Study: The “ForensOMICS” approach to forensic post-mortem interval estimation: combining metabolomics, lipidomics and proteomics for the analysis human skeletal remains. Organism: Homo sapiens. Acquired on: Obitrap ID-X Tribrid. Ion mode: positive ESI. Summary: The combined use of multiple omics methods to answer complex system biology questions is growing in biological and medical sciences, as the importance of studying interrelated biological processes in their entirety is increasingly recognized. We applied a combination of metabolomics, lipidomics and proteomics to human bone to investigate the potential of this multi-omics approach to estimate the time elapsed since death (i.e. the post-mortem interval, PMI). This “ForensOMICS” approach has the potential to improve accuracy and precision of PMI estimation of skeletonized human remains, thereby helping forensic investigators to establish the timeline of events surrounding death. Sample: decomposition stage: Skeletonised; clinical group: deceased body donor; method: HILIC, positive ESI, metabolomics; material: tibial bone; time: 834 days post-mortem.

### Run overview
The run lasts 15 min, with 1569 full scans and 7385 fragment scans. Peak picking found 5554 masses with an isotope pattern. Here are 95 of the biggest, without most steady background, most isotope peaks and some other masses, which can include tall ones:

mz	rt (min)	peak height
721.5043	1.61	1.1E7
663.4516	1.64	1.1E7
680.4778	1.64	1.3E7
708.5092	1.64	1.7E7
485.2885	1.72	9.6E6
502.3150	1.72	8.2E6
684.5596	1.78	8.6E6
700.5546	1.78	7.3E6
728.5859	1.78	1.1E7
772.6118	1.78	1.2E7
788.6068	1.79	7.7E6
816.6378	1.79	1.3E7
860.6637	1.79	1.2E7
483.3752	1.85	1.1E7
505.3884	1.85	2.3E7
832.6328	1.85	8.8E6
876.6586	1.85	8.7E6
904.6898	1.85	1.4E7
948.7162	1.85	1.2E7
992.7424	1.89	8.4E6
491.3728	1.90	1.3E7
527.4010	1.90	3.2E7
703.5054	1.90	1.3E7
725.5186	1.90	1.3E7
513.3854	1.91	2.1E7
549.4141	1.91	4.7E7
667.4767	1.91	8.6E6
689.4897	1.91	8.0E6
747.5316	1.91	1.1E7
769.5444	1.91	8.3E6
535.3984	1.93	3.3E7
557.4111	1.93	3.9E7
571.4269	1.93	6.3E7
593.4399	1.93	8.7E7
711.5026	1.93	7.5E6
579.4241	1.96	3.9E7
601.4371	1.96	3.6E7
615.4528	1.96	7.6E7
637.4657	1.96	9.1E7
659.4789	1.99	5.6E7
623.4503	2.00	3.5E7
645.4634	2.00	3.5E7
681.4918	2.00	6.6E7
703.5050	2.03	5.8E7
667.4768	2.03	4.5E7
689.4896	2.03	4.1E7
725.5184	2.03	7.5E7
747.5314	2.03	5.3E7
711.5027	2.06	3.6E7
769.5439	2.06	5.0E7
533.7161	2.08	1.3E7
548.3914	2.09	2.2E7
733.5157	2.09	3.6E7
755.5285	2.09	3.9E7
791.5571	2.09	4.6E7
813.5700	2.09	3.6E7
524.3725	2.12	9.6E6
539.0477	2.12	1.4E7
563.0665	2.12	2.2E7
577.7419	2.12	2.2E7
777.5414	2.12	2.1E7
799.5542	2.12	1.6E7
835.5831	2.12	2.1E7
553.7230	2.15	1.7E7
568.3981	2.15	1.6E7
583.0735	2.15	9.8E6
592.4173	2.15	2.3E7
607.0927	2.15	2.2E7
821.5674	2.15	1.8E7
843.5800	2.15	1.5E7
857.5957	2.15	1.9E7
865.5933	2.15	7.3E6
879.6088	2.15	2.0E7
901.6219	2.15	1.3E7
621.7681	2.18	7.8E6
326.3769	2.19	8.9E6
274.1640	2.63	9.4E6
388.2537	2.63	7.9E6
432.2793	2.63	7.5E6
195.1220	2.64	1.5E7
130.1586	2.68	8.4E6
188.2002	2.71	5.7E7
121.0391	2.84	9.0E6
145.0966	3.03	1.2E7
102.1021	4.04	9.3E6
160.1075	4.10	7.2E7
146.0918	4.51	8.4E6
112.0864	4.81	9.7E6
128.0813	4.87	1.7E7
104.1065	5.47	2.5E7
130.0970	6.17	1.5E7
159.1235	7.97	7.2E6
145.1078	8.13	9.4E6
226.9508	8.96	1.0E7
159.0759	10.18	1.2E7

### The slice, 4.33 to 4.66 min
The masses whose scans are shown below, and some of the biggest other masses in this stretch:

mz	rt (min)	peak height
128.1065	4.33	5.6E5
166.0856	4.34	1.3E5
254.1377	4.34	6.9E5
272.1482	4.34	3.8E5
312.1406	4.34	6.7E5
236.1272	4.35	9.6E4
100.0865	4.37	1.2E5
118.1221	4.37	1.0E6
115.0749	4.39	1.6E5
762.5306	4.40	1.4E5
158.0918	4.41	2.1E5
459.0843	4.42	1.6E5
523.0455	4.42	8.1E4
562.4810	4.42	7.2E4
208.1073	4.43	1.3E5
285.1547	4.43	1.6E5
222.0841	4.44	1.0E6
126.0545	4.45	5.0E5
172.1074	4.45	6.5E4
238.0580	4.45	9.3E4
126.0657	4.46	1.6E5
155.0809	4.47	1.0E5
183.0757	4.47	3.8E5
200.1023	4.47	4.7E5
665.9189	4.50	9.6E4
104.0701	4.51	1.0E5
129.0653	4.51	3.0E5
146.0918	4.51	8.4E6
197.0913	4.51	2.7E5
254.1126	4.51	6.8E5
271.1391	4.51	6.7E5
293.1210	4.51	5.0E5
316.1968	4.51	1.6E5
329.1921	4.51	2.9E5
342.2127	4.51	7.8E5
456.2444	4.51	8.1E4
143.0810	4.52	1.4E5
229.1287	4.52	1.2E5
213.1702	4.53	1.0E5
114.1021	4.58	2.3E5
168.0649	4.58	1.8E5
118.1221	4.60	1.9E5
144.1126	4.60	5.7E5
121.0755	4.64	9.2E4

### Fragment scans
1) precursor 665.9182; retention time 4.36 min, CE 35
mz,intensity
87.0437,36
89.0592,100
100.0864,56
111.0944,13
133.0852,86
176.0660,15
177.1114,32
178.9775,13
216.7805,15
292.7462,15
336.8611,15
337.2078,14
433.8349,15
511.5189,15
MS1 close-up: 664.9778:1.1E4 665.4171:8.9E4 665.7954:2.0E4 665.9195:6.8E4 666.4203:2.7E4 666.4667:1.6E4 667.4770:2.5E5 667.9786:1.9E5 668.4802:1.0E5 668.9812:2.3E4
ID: Formula: undetermined. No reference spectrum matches. The spectrum may be mixed.

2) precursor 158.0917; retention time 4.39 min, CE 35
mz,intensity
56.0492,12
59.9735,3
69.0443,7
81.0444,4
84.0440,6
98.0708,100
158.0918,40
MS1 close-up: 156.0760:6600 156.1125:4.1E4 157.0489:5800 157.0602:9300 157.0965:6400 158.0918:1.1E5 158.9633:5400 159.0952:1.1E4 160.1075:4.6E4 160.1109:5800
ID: Assigned product ions: 98.0708 C4H8N3+, 84.0440 C4H6NO+, 69.0443 C3H5N2+, 56.0492 C3H6N+. C6H12N3O2+; most likely C6H11N3O2 as [M+H]+. No structure assigned. (p = 0.98).
Possible structures for C6H11N3O2 [M+H]+ (probability): 12% methyl 2-amino-1,4,5,6-tetrahydropyrimidine-6-carboxylate, COC(=O)C1CCN=C(N)N1; 7% methyl 2-(2-amino-4,5-dihydroimidazol-1-yl)acetate, COC(=O)CN1CCN=C1N; 81% none of these

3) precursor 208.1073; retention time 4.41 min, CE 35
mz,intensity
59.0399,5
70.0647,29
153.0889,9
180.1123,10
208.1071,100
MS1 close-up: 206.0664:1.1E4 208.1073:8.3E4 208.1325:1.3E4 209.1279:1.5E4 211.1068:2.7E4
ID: Neutral losses: CO to 180.1123. C10H14N3O2+; most likely C10H13N3O2 as [M+H]+. No structure assigned. (p = 0.72)

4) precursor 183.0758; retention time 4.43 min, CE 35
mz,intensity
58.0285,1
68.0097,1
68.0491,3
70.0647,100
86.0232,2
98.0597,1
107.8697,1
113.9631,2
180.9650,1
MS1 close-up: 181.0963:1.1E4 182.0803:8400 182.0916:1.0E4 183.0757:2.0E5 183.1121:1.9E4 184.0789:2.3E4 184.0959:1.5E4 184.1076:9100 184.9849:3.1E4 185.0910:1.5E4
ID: The ion is C8H11N2O3+. (p = 0.98)

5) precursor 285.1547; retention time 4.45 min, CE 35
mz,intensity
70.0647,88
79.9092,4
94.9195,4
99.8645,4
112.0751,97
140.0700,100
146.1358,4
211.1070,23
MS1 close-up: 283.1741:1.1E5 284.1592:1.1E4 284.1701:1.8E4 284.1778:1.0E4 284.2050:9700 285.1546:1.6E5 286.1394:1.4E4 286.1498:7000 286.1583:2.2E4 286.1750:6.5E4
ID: C12H21N4O4+; most likely C12H20N4O4 as [M+H]+. No structure assigned. (p = 1.00).
Possible structures for C12H20N4O4 [M+H]+ (probability): 23% CC(=O)N1CCCC1C(=O)NC(C)C(=O)NCC(N)=O (in silico); 77% none of these

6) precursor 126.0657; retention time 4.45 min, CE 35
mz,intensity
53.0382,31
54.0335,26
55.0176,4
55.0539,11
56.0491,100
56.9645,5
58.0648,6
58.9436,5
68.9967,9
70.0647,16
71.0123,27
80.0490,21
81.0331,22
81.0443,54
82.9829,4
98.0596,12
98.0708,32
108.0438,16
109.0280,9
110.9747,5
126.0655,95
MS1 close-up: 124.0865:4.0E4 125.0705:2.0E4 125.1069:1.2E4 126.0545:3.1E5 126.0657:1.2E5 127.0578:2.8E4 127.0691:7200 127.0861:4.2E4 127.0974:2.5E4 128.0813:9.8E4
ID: Fragment formulas: 98.0708 C4H8N3+, 81.0443 C4H5N2+, 70.0647 C4H8N+, 56.0491 C3H6N+, 54.0335 C3H4N+, 53.0382 C4H5+. C5H8N3O+; most likely C5H7N3O as [M+H]+. No structure assigned. (p = 0.99)

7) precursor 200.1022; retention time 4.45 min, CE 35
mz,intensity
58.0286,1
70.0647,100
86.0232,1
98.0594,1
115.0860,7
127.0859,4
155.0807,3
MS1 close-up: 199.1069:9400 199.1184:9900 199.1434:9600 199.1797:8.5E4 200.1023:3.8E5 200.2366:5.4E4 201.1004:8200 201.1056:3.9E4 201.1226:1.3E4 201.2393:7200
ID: C8H14N3O3+; most likely C8H13N3O3 as [M+H]+. No structure assigned. (p = 0.97).
Possible structures for C8H13N3O3 [M+H]+ (probability): 42% 1-(2-formamidoacetyl)pyrrolidine-2-carboxamide, NC(=O)C1CCCN1C(=O)CNC=O; 58% none of these

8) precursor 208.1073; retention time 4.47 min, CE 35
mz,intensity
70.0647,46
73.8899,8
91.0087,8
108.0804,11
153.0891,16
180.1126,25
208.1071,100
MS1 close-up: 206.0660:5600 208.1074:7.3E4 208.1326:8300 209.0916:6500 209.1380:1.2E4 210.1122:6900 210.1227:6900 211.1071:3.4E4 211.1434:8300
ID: The ion is C10H14N3O2+. (p = 0.99)

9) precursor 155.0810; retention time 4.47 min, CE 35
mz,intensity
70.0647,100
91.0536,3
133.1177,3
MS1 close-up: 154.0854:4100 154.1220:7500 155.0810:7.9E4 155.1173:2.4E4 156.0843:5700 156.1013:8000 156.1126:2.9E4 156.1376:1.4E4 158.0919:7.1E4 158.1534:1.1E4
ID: The ion is C7H11N2O2+. May be an in-source fragment. (p = 1.00)

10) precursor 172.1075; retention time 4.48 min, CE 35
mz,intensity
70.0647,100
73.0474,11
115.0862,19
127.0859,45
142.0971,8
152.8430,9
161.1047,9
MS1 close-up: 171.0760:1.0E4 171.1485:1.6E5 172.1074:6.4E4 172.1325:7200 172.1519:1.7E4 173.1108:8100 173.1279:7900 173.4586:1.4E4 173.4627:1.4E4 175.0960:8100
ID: C7H14N3O2+; most likely C7H13N3O2 as [M+H]+. No structure assigned. (p = 0.98). Class: Carboxylic acids and derivatives.
Possible structures for C7H13N3O2 [M+H]+ (probability): 25% 1-(2-aminoacetyl)pyrrolidine-2-carboxamide, NCC(=O)N1CCCC1C(N)=O; 3% N-(2-aminoacetyl)pyrrolidine-2-carboxamide, NCC(=O)NC(=O)C1CCCN1; 72% none of these

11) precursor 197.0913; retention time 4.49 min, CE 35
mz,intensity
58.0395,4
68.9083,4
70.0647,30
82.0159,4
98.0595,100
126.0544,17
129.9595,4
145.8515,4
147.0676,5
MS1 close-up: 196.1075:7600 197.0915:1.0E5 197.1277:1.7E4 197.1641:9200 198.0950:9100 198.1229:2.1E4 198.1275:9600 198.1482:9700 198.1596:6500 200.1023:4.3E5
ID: The ion is C9H13N2O3+. (p = 0.99)

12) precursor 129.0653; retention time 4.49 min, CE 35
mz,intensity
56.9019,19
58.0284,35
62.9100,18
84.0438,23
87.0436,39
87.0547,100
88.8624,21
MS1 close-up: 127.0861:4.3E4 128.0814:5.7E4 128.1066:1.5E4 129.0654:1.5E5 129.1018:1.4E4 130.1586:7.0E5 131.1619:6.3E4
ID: Assigned product ions: 87.0547 C3H7N2O+, 87.0436 C4H7O2+, 58.0284 C2H4NO+. The ion is C5H9N2O2+. (p = 1.00)

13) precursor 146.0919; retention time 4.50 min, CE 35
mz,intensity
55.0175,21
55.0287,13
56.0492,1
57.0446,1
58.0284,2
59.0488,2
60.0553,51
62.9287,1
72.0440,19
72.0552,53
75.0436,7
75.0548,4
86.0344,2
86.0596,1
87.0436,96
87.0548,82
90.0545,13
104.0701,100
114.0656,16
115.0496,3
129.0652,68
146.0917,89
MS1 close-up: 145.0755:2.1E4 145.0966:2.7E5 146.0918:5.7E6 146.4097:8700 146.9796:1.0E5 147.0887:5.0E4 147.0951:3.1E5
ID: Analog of 3-Guanidinopropionic acid (N=C(N)NCCC(=O)O); mass difference +14.0157, +CH2. So [M+H]+ of C5H11N3O2. The link is tentative.

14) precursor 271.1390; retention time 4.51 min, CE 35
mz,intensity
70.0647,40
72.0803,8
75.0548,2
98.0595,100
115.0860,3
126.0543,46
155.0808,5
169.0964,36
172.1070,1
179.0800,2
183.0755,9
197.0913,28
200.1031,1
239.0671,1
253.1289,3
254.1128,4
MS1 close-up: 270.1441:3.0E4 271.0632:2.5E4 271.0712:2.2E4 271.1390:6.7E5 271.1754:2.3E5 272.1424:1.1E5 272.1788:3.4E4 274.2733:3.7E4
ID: C11H19N4O4+; most likely C11H18N4O4 as [M+H]+. No structure assigned. (p = 0.98).
Possible structures for C11H18N4O4 [M+H]+ (probability): 15% CC(NC(=O)C1CCCN1C=O)C(=O)NCC(N)=O (in silico); 85% none of these

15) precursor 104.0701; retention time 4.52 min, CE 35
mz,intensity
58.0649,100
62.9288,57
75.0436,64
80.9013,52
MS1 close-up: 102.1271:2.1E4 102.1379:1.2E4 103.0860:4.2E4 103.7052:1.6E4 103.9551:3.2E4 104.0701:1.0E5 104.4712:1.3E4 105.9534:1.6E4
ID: Appears at about the same time as scan 13, whose fragments include this mass, so it may be a piece formed before the scan. Going by this scan only: Neutral losses: CH2O2 to 58.0649. C4H10NO2+; most likely C4H9NO2 as [M+H]+. No structure assigned. (p = 0.83).
Possible structures for C4H9NO2 [M+H]+ (probability): 18% N-Ethylglycine, CCNCC(=O)O; 9% Dimethylglycine, CN(C)CC(=O)O; 6% 2-aminobutyric acid, CCC(N)C(=O)O; 67% none of these

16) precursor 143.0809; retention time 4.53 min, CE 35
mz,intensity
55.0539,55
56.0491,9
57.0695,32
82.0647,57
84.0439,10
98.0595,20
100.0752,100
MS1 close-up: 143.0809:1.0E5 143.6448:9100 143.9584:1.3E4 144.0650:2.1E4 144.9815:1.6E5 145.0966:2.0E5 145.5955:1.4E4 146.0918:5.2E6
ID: The ion is C6H11N2O2+. (p = 1.00)

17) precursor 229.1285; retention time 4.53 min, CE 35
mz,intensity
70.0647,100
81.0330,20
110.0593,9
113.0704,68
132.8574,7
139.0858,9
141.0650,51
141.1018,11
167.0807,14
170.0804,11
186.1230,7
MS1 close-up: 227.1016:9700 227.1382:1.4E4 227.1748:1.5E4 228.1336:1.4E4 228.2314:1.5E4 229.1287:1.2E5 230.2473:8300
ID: Peaks explained: 141.0650 C6H9N2O2+, 113.0704 C5H9N2O+, 70.0647 C4H8N+. C9H17N4O3+; most likely C9H16N4O3 as [M+H]+. No structure assigned. (p = 0.97).
Possible structures for C9H16N4O3 [M+H]+ (probability): 10% CC(NC(=O)C1CCCN1C(N)=O)C(N)=O (in silico); 90% none of these

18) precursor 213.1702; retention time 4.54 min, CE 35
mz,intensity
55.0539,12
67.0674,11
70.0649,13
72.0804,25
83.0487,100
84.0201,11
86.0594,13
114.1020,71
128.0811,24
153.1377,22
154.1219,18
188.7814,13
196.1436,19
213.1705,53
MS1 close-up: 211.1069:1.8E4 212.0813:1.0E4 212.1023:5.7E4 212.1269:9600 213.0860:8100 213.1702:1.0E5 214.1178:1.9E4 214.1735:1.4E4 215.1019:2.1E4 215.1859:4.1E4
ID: C10H21N4O+; most likely C10H20N4O as [M+H]+. No structure assigned. (p = 0.95).
Possible structures for C10H20N4O [M+H]+ (probability): 9% CC(C)=CC(=O)NCCCCNC(=N)N (in silico); 5% CC=C(C)C(=O)NCCCCNC(=N)N (in silico); 4% CCC=CC(=O)NCCCCNC(=N)N (in silico); 82% none of these

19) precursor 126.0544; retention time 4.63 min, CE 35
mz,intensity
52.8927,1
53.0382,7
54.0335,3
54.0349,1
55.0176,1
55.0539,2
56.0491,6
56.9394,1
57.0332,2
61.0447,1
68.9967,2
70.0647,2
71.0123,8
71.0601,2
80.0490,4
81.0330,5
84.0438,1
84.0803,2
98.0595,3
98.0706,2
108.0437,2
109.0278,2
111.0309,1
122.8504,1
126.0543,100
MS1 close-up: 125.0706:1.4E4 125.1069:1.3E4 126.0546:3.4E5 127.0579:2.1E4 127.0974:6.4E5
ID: C6H8NO2+; most likely C6H7NO2 as [M+H]+. No structure assigned. (p = 0.97).
Possible structures for C6H7NO2 [M+H]+ (probability): 6% 2-methyl-4H-1,4-oxazepin-5-one, CC1=CNC(=O)C=CO1; 4% Cc1occc(=O)c1N (in silico); 3% Cc1c(N)occc1=O (in silico); 87% none of these

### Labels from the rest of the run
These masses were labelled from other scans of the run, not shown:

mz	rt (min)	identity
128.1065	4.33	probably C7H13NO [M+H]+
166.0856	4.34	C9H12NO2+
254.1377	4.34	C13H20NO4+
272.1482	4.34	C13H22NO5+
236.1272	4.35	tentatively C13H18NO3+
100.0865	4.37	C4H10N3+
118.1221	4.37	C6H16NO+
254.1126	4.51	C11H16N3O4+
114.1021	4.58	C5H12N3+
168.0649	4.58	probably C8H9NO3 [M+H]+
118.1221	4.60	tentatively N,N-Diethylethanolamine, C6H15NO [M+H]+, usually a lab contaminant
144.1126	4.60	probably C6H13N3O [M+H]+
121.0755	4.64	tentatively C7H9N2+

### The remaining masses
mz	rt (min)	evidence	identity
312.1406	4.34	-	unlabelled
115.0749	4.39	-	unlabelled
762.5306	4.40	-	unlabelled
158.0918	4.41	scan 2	probably C6H11N3O2 [M+H]+
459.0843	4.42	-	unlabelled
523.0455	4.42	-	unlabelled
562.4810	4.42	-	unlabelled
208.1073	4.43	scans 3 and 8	probably C10H13N3O2 [M+H]+
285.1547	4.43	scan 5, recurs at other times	probably C12H20N4O4 [M+H]+ (perhaps background, or a peak's tail)
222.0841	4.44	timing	probably [M+Na]+ of the molecule that gives 200.1023 (C8H13N3O3)
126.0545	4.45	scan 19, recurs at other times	probably C6H7NO2 [M+H]+ (perhaps background, or a peak's tail)
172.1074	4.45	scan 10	probably C7H13N3O2 [M+H]+
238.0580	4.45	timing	probably [M+K]+ of the molecule that gives 200.1023 (C8H13N3O3)
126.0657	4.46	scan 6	probably C5H7N3O [M+H]+
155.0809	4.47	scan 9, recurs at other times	C7H11N2O2+ (perhaps background, or a peak's tail)
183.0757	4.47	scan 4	C8H11N2O3+
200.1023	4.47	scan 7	probably C8H13N3O3 [M+H]+
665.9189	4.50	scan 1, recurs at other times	unlabelled (perhaps background, or a peak's tail)
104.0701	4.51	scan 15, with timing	C4H10NO2+, probably an in-source fragment of the molecule that gives 146.0918 (C5H11N3O2)
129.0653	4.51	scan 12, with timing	probably [M+H-NH3]+ of the molecule that gives 146.0918 (C5H11N3O2)
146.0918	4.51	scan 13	probably C5H11N3O2 [M+H]+
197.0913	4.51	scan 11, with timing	C9H13N2O3+, probably an in-source fragment of the molecule that gives 271.1391 (C11H18N4O4)
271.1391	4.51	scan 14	probably C11H18N4O4 [M+H]+
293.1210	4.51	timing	probably [M+Na]+ of the molecule that gives 271.1391 (C11H18N4O4)
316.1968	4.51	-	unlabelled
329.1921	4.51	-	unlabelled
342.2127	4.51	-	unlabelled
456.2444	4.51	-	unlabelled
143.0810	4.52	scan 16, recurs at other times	C6H11N2O2+ (perhaps background, or a peak's tail)
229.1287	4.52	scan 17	probably C9H16N4O3 [M+H]+
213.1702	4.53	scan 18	probably C10H20N4O [M+H]+

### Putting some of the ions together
- At 4.47 min, 3 masses probably come from one molecule, C8H13N3O3: 200.1023 [M+H]+, 222.0841 [M+Na]+ and 238.0580 [M+K]+.
- At 4.51 min, 3 masses probably come from one molecule, C5H11N3O2: 146.0918 [M+H]+, 129.0653 [M+H-NH3]+ and 104.0701 fragment.
- At 4.51 min, 3 masses probably come from one molecule, C11H18N4O4: 271.1391 [M+H]+, 293.1210 [M+Na]+ and 197.0913 fragment.